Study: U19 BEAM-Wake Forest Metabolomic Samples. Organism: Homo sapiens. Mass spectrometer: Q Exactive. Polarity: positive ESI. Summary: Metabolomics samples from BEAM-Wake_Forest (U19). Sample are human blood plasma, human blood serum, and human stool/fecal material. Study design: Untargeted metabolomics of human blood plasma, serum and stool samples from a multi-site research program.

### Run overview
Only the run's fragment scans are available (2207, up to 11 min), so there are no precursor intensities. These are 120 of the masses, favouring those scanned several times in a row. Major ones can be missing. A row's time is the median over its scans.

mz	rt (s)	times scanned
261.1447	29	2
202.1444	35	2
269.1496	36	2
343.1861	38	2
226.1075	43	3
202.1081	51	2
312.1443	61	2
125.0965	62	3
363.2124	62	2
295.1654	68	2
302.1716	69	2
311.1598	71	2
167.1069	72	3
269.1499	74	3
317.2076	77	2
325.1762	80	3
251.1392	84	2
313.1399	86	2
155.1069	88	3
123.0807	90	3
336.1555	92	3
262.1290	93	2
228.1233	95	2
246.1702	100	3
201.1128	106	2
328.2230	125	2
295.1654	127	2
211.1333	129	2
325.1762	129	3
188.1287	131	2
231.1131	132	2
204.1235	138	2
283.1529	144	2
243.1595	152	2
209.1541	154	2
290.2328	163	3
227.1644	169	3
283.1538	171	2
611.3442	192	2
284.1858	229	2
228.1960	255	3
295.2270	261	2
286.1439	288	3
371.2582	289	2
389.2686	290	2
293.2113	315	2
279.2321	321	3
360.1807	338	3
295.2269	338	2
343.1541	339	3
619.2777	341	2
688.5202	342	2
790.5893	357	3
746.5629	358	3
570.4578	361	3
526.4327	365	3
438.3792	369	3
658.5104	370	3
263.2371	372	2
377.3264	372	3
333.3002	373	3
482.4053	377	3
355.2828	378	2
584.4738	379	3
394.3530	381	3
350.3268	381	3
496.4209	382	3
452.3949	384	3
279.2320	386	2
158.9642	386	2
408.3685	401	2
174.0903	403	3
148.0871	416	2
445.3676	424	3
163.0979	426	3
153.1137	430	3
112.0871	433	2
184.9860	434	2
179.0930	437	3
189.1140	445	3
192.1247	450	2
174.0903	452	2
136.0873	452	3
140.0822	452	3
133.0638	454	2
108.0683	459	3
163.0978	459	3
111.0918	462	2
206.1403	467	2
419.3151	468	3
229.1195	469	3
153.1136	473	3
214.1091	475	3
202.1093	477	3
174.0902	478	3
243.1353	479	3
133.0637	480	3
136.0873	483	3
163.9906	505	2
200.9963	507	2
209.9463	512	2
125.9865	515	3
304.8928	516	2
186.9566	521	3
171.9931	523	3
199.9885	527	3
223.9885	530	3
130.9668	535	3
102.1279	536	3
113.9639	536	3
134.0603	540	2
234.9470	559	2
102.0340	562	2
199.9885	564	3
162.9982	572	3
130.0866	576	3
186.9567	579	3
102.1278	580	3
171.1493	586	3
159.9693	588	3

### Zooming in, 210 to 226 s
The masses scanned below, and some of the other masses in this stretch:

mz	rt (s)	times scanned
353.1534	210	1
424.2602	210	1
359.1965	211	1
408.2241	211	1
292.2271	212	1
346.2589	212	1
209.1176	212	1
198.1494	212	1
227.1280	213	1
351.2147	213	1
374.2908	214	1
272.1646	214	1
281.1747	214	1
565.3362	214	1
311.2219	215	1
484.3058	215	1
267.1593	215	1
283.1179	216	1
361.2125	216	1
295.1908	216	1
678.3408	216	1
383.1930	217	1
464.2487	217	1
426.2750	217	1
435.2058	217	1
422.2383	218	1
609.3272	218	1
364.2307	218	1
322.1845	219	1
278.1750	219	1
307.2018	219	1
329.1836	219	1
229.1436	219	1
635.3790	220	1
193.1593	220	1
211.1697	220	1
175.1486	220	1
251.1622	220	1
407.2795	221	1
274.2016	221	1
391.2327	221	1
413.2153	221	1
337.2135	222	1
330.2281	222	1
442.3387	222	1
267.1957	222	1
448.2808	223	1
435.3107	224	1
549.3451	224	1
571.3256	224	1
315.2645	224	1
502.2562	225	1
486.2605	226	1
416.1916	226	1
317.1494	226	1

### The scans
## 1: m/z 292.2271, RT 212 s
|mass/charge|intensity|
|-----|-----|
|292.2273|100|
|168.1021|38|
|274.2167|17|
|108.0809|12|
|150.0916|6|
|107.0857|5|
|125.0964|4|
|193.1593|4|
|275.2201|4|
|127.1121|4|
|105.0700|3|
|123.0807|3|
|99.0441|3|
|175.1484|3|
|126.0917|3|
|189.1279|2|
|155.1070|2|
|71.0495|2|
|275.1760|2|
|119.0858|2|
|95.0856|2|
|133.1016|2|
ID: Composition C18H30NO2+; not identified further. Estimated probability 0.98.
Assigned peaks:
71.0495 C4H7O+
95.0856 C7H11+
99.0441 C5H7O2+
105.0700 C8H9+
107.0857 C8H11+
108.0809 C7H10N+
119.0858 C9H11+
123.0807 C8H11O+
125.0964 C8H13O+
126.0917 C7H12NO+
127.1121 C8H15O+
133.1016 C10H13+
150.0916 C9H12NO+
155.1070 C9H15O2+
168.1021 C9H14NO2+
175.1484 C13H19+
189.1279 C13H17O+
193.1593 C13H21O+
274.2167 C18H28NO+
292.2273 C18H30NO2+ (precursor)

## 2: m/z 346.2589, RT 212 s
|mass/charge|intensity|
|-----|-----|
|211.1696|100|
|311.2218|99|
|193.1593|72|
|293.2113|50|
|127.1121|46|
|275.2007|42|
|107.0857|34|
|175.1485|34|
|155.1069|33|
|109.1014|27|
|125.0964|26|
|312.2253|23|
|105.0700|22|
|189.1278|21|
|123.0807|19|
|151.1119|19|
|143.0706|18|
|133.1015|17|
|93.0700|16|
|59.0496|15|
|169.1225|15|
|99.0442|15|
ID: Ion C18H36NO5+, likely [M+NH4]+ of C18H32O5; structure open. Estimated probability 0.92.
Assigned peaks:
59.0496 C3H7O+
93.0700 C7H9+
99.0442 C5H7O2+
105.0700 C8H9+
107.0857 C8H11+
109.1014 C8H13+
123.0807 C8H11O+
125.0964 C8H13O+
127.1121 C8H15O+
133.1015 C10H13+
143.0706 C7H11O3+
151.1119 C10H15O+
155.1069 C9H15O2+
169.1225 C10H17O2+
175.1485 C13H19+
189.1278 C13H17O+
211.1696 C13H23O2+
275.2007 C18H27O2+
293.2113 C18H29O3+
311.2218 C18H31O4+

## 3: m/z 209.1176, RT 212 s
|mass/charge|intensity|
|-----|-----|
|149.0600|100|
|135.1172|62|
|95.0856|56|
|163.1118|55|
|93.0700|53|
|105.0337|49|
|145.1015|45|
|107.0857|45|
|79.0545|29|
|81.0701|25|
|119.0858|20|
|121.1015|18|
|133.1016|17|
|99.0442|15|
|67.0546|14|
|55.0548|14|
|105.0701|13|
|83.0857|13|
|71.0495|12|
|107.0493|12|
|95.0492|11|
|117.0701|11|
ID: Composition C12H17O3+; not identified further. Estimated probability 1.00.
Assigned peaks:
55.0548 C4H7+
67.0546 C5H7+
71.0495 C4H7O+
79.0545 C6H7+
81.0701 C6H9+
83.0857 C6H11+
93.0700 C7H9+
95.0492 C6H7O+
95.0856 C7H11+
99.0442 C5H7O2+
105.0337 C7H5O+
105.0701 C8H9+
107.0493 C7H7O+
107.0857 C8H11+
117.0701 C9H9+
119.0858 C9H11+
121.1015 C9H13+
133.1016 C10H13+
135.1172 C10H15+
145.1015 C11H13+
149.0600 C9H9O2+
163.1118 C11H15O+

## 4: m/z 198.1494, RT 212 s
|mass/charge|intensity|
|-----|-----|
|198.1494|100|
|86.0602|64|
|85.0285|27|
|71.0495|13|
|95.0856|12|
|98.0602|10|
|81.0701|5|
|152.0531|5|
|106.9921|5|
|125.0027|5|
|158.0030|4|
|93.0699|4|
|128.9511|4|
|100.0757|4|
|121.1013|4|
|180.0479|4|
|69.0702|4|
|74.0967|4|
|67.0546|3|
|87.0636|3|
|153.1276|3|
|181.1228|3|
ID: Composition C11H20NO2+; not identified further. Estimated probability 0.99.
Assigned peaks:
67.0546 C5H7+
69.0702 C5H9+
71.0495 C4H7O+
74.0967 C4H12N+
81.0701 C6H9+
85.0285 C4H5O2+
86.0602 C4H8NO+
93.0699 C7H9+
95.0856 C7H11+
98.0602 C5H8NO+
100.0757 C5H10NO+
121.1013 C9H13+
153.1276 C10H17O+
181.1228 C11H17O2+
198.1494 C11H20NO2+ (precursor)

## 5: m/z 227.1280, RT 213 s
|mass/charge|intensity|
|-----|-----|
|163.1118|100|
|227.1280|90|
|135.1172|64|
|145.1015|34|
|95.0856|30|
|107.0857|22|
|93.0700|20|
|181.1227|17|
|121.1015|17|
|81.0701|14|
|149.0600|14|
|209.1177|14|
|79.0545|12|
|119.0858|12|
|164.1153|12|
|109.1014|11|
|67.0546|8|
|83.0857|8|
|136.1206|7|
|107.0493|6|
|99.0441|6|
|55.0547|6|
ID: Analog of Dihydroactinidiolide (CC1(C)CCCC2(C)OC(=O)C=C12); mass difference +46.0055, +CH2O2. Formula C12H18O4, [M+H]+. The link is tentative.
Assigned peaks:
55.0547 C4H7+
67.0546 C5H7+
79.0545 C6H7+
81.0701 C6H9+
93.0700 C7H9+
95.0856 C7H11+
99.0441 C5H7O2+
107.0493 C7H7O+
107.0857 C8H11+
109.1014 C8H13+
119.0858 C9H11+
121.1015 C9H13+
135.1172 C10H15+
145.1015 C11H13+
149.0600 C9H9O2+
163.1118 C11H15O+
181.1227 C11H17O2+
209.1177 C12H17O3+
227.1280 C12H19O4+ (precursor)

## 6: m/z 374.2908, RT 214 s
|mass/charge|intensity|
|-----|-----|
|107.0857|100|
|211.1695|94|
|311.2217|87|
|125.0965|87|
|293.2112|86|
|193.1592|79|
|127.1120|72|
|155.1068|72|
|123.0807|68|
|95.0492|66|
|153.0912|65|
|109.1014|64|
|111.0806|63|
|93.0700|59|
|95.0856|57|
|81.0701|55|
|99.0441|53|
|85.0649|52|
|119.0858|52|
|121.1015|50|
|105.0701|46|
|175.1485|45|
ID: Ion formula probably C20H40NO5+. Estimated probability 0.54.
Assigned peaks:
81.0701 C6H9+
85.0649 C5H9O+
93.0700 C7H9+
95.0492 C6H7O+
95.0856 C7H11+
99.0441 C5H7O2+
105.0701 C8H9+
107.0857 C8H11+
109.1014 C8H13+
111.0806 C7H11O+
119.0858 C9H11+
121.1015 C9H13+
123.0807 C8H11O+
125.0965 C8H13O+
127.1120 C8H15O+
153.0912 C9H13O2+
155.1068 C9H15O2+
175.1485 C13H19+
193.1592 C13H21O+
211.1695 C13H23O2+
293.2112 C18H29O3+
311.2217 C18H31O4+

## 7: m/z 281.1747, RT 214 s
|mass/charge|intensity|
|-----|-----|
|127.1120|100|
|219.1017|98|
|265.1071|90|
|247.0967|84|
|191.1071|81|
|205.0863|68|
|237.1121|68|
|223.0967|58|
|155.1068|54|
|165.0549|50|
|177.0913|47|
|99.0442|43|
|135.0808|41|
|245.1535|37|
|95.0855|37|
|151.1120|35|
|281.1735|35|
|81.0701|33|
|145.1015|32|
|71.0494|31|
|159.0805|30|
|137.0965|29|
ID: Composition C16H25O4+; not identified further. Estimated probability 0.99.
Assigned peaks:
71.0494 C4H7O+
81.0701 C6H9+
95.0855 C7H11+
99.0442 C5H7O2+
127.1120 C8H15O+
135.0808 C9H11O+
137.0965 C9H13O+
145.1015 C11H13+
151.1120 C10H15O+
155.1068 C9H15O2+
165.0549 C9H9O3+
177.0913 C11H13O2+
191.1071 C12H15O2+
219.1017 C13H15O3+
223.0967 C12H15O4+
237.1121 C13H17O4+
245.1535 C16H21O2+
281.1735 C16H25O4+ (precursor)

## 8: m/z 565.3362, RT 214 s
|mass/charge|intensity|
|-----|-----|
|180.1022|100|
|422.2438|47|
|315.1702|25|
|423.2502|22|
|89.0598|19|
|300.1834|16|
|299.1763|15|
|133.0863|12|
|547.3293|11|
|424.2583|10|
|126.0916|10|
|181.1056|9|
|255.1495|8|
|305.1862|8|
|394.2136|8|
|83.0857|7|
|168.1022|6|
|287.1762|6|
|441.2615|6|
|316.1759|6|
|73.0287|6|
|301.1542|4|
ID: Ion formula probably C32H45N4O5+. Estimated probability 0.77.
Assigned peaks:
73.0287 C3H5O2+
83.0857 C6H11+
126.0916 C7H12NO+
168.1022 C9H14NO2+
180.1022 C10H14NO2+
255.1495 C16H19N2O+
287.1762 C17H23N2O2+
299.1763 C18H23N2O2+
300.1834 C18H24N2O2+•
301.1542 C17H21N2O3+
305.1862 C17H25N2O3+
315.1702 C18H23N2O3+
394.2136 C23H28N3O3+
422.2438 C25H32N3O3+
547.3293 C32H43N4O4+

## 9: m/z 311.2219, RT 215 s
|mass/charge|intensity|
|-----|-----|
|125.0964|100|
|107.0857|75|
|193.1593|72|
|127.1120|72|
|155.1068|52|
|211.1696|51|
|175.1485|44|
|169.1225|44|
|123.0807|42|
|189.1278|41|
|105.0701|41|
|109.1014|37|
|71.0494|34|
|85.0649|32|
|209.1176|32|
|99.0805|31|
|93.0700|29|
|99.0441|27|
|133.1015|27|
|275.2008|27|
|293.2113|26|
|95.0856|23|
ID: Appears at about the same time as scan 2, and the two masses fit one molecule, C18H32O5, as [M+NH4]+ there and [M+H-H2O]+ here. That would make the ion C18H31O4+.
Assigned peaks:
71.0494 C4H7O+
85.0649 C5H9O+
93.0700 C7H9+
95.0856 C7H11+
99.0441 C5H7O2+
99.0805 C6H11O+
105.0701 C8H9+
107.0857 C8H11+
109.1014 C8H13+
123.0807 C8H11O+
125.0964 C8H13O+
127.1120 C8H15O+
133.1015 C10H13+
155.1068 C9H15O2+
169.1225 C10H17O2+
175.1485 C13H19+
193.1593 C13H21O+
209.1176 C12H17O3+
211.1696 C13H23O2+
275.2008 C18H27O2+
293.2113 C18H29O3+

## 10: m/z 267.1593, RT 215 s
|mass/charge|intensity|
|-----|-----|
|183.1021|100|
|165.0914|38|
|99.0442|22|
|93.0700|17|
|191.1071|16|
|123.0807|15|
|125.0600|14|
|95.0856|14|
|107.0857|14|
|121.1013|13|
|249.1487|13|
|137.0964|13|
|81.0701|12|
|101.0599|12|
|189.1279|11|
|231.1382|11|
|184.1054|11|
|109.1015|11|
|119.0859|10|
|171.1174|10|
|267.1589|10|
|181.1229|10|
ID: Composition C15H23O4+; not identified further. Estimated probability 1.00.
Assigned peaks:
81.0701 C6H9+
93.0700 C7H9+
95.0856 C7H11+
99.0442 C5H7O2+
101.0599 C5H9O2+
107.0857 C8H11+
109.1015 C8H13+
119.0859 C9H11+
121.1013 C9H13+
123.0807 C8H11O+
125.0600 C7H9O2+
137.0964 C9H13O+
165.0914 C10H13O2+
171.1174 C13H15+
181.1229 C11H17O2+
183.1021 C10H15O3+
189.1279 C13H17O+
191.1071 C12H15O2+
231.1382 C15H19O2+
249.1487 C15H21O3+
267.1589 C15H23O4+ (precursor)

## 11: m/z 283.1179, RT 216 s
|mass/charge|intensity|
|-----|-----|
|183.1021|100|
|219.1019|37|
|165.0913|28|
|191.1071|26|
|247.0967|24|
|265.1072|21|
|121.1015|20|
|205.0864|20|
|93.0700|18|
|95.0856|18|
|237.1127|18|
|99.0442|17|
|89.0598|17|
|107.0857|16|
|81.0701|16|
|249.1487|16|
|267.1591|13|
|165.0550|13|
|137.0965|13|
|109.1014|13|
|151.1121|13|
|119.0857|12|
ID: Ion C14H19O6+, likely [M+H]+ of C14H18O6; structure open. Estimated probability 0.93.
Assigned peaks:
81.0701 C6H9+
89.0598 C4H9O2+
93.0700 C7H9+
95.0856 C7H11+
99.0442 C5H7O2+
107.0857 C8H11+
109.1014 C8H13+
119.0857 C9H11+
121.1015 C9H13+
137.0965 C9H13O+
151.1121 C10H15O+
165.0550 C9H9O3+
165.0913 C10H13O2+
183.1021 C10H15O3+
191.1071 C12H15O2+
205.0864 C12H13O3+
219.1019 C13H15O3+
237.1127 C13H17O4+
247.0967 C14H15O4+
265.1072 C14H17O5+
Chance of each structure for C14H18O6 [M+H]+:
CC1CCC2C(=O)C(=O)OC3OC4(C)CCC1C32OO4 0.38
CC1C(=O)OC2OC3(C)CCC4CC(=O)CC1C42OO3 0.03
something else 0.59

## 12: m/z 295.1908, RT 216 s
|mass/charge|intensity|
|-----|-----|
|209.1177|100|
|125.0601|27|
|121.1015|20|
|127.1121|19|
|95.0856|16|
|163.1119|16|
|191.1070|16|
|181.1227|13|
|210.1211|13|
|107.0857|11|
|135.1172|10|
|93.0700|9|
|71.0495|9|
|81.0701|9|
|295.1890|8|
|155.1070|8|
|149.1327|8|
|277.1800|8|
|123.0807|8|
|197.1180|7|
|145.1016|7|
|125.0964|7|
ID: Composition C17H27O4+; not identified further. Estimated probability 1.00.
Assigned peaks:
71.0495 C4H7O+
81.0701 C6H9+
93.0700 C7H9+
95.0856 C7H11+
107.0857 C8H11+
121.1015 C9H13+
123.0807 C8H11O+
125.0601 C7H9O2+
125.0964 C8H13O+
127.1121 C8H15O+
135.1172 C10H15+
145.1016 C11H13+
149.1327 C11H17+
155.1070 C9H15O2+
163.1119 C11H15O+
181.1227 C11H17O2+
191.1070 C12H15O2+
197.1180 C11H17O3+
209.1177 C12H17O3+
277.1800 C17H25O3+
295.1890 C17H27O4+ (precursor)

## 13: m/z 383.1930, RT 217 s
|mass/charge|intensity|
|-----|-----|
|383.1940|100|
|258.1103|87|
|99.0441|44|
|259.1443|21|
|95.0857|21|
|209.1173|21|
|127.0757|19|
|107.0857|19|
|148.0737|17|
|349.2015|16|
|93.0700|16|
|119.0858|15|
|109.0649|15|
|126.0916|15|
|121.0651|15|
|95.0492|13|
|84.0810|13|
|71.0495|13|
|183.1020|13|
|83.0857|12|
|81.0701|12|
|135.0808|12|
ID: Fragments with one fitting formula: 135.0808 C9H11O+, 127.0757 C7H11O2+, 126.0916 C7H12NO+, 121.0651 C8H9O+, 119.0858 C9H11+, 109.0649 C7H9O+, 107.0857 C8H11+, 99.0441 C5H7O2+, 95.0857 C7H11+, 95.0492 C6H7O+, 93.0700 C7H9+, 84.0810 C5H10N+, 83.0857 C6H11+, 81.0701 C6H9+, 71.0495 C4H7O+. Possible markers: 84.0810 (lysine or pipecolate immonium). Tentative formulas, best first: C17H27N4O6+ 0.41.

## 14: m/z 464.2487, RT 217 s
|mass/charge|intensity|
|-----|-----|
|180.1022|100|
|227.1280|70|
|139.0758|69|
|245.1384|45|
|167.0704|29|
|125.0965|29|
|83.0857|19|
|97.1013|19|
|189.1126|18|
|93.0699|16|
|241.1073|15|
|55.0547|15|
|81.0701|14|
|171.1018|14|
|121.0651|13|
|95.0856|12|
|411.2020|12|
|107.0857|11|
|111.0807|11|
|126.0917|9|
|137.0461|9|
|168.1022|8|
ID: Composition C21H38NO10+; not identified further. Estimated probability 0.99.
Assigned peaks:
55.0547 C4H7+
81.0701 C6H9+
83.0857 C6H11+
93.0699 C7H9+
95.0856 C7H11+
97.1013 C7H13+
107.0857 C8H11+
111.0807 C7H11O+
121.0651 C8H9O+
125.0965 C8H13O+
139.0758 C8H11O2+
167.0704 C9H11O3+
168.1022 C9H14NO2+
171.1018 C9H15O3+
180.1022 C10H14NO2+
189.1126 C9H17O4+
227.1280 C12H19O4+
241.1073 C12H17O5+
245.1384 C12H21O5+
411.2020 C21H31O8+

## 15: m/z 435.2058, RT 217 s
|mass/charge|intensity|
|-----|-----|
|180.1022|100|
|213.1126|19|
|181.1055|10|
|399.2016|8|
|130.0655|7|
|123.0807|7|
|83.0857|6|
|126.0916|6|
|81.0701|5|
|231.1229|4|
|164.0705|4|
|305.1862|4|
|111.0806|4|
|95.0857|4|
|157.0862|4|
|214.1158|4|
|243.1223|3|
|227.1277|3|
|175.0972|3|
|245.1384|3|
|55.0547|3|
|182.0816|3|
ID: Fragments with one fitting formula: 130.0655 C9H8N+, 126.0916 C7H12NO+, 123.0807 C8H11O+, 83.0857 C6H11+, 81.0701 C6H9+.

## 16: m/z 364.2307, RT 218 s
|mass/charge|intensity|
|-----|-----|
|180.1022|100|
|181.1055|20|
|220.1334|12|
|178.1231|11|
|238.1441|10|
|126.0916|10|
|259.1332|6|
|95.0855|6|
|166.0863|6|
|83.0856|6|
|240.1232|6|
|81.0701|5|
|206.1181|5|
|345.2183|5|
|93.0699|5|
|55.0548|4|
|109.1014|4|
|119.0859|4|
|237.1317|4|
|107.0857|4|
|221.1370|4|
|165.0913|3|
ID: Fragments with one fitting formula: 126.0916 C7H12NO+, 95.0855 C7H11+, 83.0856 C6H11+, 81.0701 C6H9+.

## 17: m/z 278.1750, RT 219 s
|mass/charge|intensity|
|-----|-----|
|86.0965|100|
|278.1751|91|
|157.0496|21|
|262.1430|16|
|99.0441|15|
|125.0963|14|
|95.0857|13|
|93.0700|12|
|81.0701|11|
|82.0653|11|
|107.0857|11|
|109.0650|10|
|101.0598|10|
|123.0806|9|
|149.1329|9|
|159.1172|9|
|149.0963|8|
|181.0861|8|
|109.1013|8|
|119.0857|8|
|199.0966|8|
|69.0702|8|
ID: Composition C16H24NO3+; not identified further. Estimated probability 0.95.
Assigned peaks:
69.0702 C5H9+
81.0701 C6H9+
82.0653 C5H8N+
86.0965 C5H12N+
93.0700 C7H9+
95.0857 C7H11+
99.0441 C5H7O2+
101.0598 C5H9O2+
107.0857 C8H11+
109.0650 C7H9O+
109.1013 C8H13+
119.0857 C9H11+
123.0806 C8H11O+
125.0963 C8H13O+
149.0963 C10H13O+
149.1329 C11H17+
159.1172 C12H15+
181.0861 C10H13O3+
278.1751 C16H24NO3+ (precursor)

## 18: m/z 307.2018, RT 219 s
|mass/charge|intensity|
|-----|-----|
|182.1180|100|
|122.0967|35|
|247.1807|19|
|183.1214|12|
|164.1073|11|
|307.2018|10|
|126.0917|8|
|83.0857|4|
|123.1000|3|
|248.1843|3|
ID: Ion formula probably C17H27N2O3+. Estimated probability 0.51.
Assigned peaks:
122.0967 C8H12N+
126.0917 C7H12NO+
164.1073 C10H14NO+
182.1180 C10H16NO2+
247.1807 C15H23N2O+
307.2018 C17H27N2O3+ (precursor)

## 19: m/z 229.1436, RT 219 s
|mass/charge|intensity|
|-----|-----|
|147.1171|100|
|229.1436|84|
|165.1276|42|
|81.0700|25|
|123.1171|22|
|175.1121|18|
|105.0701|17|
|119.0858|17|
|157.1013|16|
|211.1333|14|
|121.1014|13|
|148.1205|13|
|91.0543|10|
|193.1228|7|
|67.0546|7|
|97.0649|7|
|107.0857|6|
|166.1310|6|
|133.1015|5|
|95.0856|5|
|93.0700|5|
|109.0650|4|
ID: Level 3: C12H20O4 | [M+H]+ | FA 12:2;O2 or isomer. The places of the oxygens and of any double bond are not determined.
Assigned peaks:
67.0546 C5H7+
81.0700 C6H9+
91.0543 C7H7+
93.0700 C7H9+
95.0856 C7H11+
97.0649 C6H9O+
105.0701 C8H9+
107.0857 C8H11+
109.0650 C7H9O+
119.0858 C9H11+
121.1014 C9H13+
123.1171 C9H15+
133.1015 C10H13+
147.1171 C11H15+
157.1013 C12H13+
165.1276 C11H17O+
175.1121 C12H15O+
193.1228 C12H17O2+
229.1436 C12H21O4+ (precursor)

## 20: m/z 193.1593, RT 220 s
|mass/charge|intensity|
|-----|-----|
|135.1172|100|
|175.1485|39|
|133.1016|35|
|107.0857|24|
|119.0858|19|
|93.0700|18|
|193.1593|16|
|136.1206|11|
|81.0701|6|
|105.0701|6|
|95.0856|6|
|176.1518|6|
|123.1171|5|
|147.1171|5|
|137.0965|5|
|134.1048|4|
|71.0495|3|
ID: Composition C13H21O+; not identified further. Estimated probability 1.00.
Assigned peaks:
81.0701 C6H9+
93.0700 C7H9+
95.0856 C7H11+
105.0701 C8H9+
107.0857 C8H11+
119.0858 C9H11+
123.1171 C9H15+
133.1016 C10H13+
135.1172 C10H15+
137.0965 C9H13O+
147.1171 C11H15+
175.1485 C13H19+
193.1593 C13H21O+ (precursor)

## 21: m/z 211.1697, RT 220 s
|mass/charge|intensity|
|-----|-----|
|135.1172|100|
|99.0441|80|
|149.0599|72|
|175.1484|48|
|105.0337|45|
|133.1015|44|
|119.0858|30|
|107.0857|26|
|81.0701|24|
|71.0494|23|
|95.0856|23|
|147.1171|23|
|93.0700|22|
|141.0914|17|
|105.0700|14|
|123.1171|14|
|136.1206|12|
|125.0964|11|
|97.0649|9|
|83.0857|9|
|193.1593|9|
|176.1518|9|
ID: Ion C13H23O2+, likely [M+H]+ of C13H22O2; structure open. Estimated probability 0.99.
Assigned peaks:
71.0494 C4H7O+
81.0701 C6H9+
83.0857 C6H11+
93.0700 C7H9+
95.0856 C7H11+
97.0649 C6H9O+
99.0441 C5H7O2+
105.0700 C8H9+
107.0857 C8H11+
123.1171 C9H15+
125.0964 C8H13O+
133.1015 C10H13+
135.1172 C10H15+
141.0914 C8H13O2+
147.1171 C11H15+
175.1484 C13H19+
193.1593 C13H21O+

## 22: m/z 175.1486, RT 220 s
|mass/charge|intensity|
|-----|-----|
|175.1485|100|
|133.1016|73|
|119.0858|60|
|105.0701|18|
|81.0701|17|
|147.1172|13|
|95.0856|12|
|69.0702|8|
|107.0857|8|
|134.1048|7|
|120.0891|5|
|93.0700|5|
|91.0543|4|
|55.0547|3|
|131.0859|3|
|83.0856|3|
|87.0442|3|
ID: Appears at about the same time as scan 21, and together they fit one molecule, C13H22O2, as [M+H]+ there and [M+H-2H2O]+ here. That would make the ion C13H19+.
Assigned peaks:
55.0547 C4H7+
69.0702 C5H9+
81.0701 C6H9+
91.0543 C7H7+
93.0700 C7H9+
95.0856 C7H11+
105.0701 C8H9+
107.0857 C8H11+
119.0858 C9H11+
133.1016 C10H13+
147.1172 C11H15+
175.1485 C13H19+ (precursor)
Chance of each structure for C13H20O [M+H-H2O]+:
2,5,5-trimethyl-1,3,6,7-tetrahydronaphthalen-2-ol, CC1(O)CC=C2C(=CCCC2(C)C)C1 0.12
CC1=CC2=CC(O)CC(C)(C)C2CC1 (in silico) 0.03
something else 0.85

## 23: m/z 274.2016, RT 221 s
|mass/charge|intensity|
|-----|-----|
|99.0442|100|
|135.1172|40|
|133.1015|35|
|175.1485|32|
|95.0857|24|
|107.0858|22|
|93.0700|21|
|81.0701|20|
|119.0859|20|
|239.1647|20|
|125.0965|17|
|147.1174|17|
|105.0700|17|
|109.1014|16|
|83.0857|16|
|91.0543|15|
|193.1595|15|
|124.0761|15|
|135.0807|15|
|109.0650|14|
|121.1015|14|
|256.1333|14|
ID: Composition C14H28NO4+; not identified further. Estimated probability 0.99.
Assigned peaks:
81.0701 C6H9+
83.0857 C6H11+
91.0543 C7H7+
93.0700 C7H9+
95.0857 C7H11+
99.0442 C5H7O2+
105.0700 C8H9+
107.0858 C8H11+
109.0650 C7H9O+
109.1014 C8H13+
119.0859 C9H11+
121.1015 C9H13+
125.0965 C8H13O+
133.1015 C10H13+
135.0807 C9H11O+
135.1172 C10H15+
147.1174 C11H15+
175.1485 C13H19+
193.1595 C13H21O+
239.1647 C14H23O3+

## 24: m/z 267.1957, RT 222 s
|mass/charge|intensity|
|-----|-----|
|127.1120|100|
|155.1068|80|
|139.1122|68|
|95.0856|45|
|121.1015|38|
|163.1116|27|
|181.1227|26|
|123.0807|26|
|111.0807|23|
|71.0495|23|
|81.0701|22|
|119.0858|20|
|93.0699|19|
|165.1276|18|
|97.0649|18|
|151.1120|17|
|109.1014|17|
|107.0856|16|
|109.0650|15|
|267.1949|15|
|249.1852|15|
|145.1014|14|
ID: Composition C16H27O3+; not identified further. Estimated probability 0.99.
Assigned peaks:
71.0495 C4H7O+
81.0701 C6H9+
93.0699 C7H9+
95.0856 C7H11+
97.0649 C6H9O+
107.0856 C8H11+
109.0650 C7H9O+
109.1014 C8H13+
111.0807 C7H11O+
119.0858 C9H11+
121.1015 C9H13+
123.0807 C8H11O+
127.1120 C8H15O+
139.1122 C9H15O+
145.1014 C11H13+
151.1120 C10H15O+
155.1068 C9H15O2+
163.1116 C11H15O+
165.1276 C11H17O+
181.1227 C11H17O2+
249.1852 C16H25O2+
267.1949 C16H27O3+ (precursor)

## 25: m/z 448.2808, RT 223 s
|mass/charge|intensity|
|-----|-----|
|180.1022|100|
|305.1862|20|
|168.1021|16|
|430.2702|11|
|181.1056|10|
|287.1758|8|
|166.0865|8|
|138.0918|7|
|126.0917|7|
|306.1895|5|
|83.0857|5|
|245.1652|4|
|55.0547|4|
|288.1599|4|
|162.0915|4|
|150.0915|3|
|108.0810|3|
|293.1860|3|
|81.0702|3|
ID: Ion formula probably C24H38N3O5+. Estimated probability 0.61.
Assigned peaks:
55.0547 C4H7+
83.0857 C6H11+
126.0917 C7H12NO+
138.0918 C8H12NO+
166.0865 C9H12NO2+
168.1021 C9H14NO2+
180.1022 C10H14NO2+
245.1652 C15H21N2O+
287.1758 C17H23N2O2+
305.1862 C17H25N2O3+
430.2702 C24H36N3O4+

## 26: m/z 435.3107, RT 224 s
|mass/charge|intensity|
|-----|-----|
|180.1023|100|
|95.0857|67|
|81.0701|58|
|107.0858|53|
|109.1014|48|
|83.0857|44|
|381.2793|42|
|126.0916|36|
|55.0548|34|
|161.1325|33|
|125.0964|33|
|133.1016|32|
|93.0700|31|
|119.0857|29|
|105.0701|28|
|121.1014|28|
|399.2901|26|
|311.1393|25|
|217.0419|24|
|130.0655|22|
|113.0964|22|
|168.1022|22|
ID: Neutral losses: 2 H2O to 399.2901, 3 H2O to 381.2793. Fragments with one fitting formula: 168.1022 C9H14NO2+, 161.1325 C12H17+, 133.1016 C10H13+, 130.0655 C9H8N+, 126.0916 C7H12NO+, 125.0964 C8H13O+, 121.1014 C9H13+, 119.0857 C9H11+, 113.0964 C7H13O+, 109.1014 C8H13+, 107.0858 C8H11+, 105.0701 C8H9+, 95.0857 C7H11+, 93.0700 C7H9+, 83.0857 C6H11+, 81.0701 C6H9+, 55.0548 C4H7+. Possible markers: 130.0655 (indole methylene).

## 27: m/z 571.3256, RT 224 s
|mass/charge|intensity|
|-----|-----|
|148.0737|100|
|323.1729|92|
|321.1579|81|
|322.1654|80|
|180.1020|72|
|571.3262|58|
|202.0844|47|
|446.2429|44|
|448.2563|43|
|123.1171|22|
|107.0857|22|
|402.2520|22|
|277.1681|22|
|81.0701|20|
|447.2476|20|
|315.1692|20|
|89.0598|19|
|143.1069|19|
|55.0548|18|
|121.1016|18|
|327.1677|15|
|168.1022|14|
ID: Ion formula probably C32H44N4NaO4+. Estimated probability 0.66.
Assigned peaks:
55.0548 C4H7+
81.0701 C6H9+
107.0857 C8H11+
121.1016 C9H13+
123.1171 C9H15+
143.1069 C8H15O2+
148.0737 C7H11NNaO+
168.1022 C9H14NO2+
180.1020 C10H14NO2+
202.0844 C10H13NNaO2+
277.1681 C17H22N2Na+
315.1692 C16H24N2NaO3+
321.1579 C18H22N2NaO2+
322.1654 C18H23N2NaO2+•
327.1677 C17H24N2NaO3+
402.2520 C24H33N3NaO+
446.2429 C25H33N3NaO3+
448.2563 C25H35N3NaO3+
571.3262 C32H44N4NaO4+ (precursor)

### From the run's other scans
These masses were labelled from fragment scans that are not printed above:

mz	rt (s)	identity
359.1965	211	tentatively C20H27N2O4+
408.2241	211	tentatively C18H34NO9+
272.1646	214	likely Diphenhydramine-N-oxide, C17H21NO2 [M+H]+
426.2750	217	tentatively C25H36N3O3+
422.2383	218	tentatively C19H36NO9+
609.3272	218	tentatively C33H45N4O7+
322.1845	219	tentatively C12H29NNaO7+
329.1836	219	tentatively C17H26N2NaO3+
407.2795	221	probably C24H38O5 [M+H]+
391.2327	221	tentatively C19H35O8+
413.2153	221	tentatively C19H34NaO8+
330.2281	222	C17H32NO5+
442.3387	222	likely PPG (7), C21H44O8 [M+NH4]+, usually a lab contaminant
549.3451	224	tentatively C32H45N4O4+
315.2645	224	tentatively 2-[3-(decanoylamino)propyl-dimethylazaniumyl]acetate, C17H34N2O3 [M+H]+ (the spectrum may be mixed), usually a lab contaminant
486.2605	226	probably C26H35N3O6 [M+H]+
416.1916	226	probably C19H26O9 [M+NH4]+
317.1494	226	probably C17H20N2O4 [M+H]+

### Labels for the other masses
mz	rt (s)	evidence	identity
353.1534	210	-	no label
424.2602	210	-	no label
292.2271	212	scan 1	C18H30NO2+
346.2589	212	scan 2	probably C18H32O5 [M+NH4]+
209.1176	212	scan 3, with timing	probably [M+H-H2O]+ of the molecule that gives 227.1280 (C12H18O4)
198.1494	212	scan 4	C11H20NO2+
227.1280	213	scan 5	probably C12H18O4 [M+H]+
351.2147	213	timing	probably [M+Na]+ of the molecule that gives 346.2589 (C18H32O5)
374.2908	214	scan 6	tentatively C20H40NO5+
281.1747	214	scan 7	C16H25O4+
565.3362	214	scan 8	tentatively C32H45N4O5+
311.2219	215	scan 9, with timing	probably [M+H-H2O]+ of the molecule that gives 346.2589 (C18H32O5)
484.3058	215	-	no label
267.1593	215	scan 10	C15H23O4+
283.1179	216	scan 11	probably C14H18O6 [M+H]+
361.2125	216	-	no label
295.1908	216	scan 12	C17H27O4+
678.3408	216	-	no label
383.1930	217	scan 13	no label
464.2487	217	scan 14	C21H38NO10+
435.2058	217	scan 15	no label
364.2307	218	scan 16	no label
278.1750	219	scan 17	C16H24NO3+
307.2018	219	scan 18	tentatively C17H27N2O3+
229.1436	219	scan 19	tentatively FA 12:2;O2 or an isomer, C12H20O4 [M+H]+
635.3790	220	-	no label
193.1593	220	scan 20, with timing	probably [M+H-H2O]+ of the molecule that gives 211.1697 (C13H22O2)
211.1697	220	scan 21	probably C13H22O2 [M+H]+
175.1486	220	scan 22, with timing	probably [M+H-2H2O]+ of the molecule that gives 211.1697 (C13H22O2)
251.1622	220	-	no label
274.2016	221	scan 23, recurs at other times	C14H28NO4+ (perhaps background, or a peak's tail)
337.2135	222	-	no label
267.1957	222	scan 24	C16H27O3+
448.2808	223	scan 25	tentatively C24H38N3O5+
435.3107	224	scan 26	no label
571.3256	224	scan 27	tentatively C32H44N4NaO4+
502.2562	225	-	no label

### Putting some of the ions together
- At 212 s, 3 masses probably come from one molecule, C18H32O5: 346.2589 [M+NH4]+, 351.2147 [M+Na]+ and 311.2219 [M+H-H2O]+.
- At 213 s, 2 masses probably come from one molecule, C12H18O4: 227.1280 [M+H]+ and 209.1176 [M+H-H2O]+.
- At 220 s, 3 masses probably come from one molecule, C13H22O2: 211.1697 [M+H]+, 193.1593 [M+H-H2O]+ and 175.1486 [M+H-2H2O]+.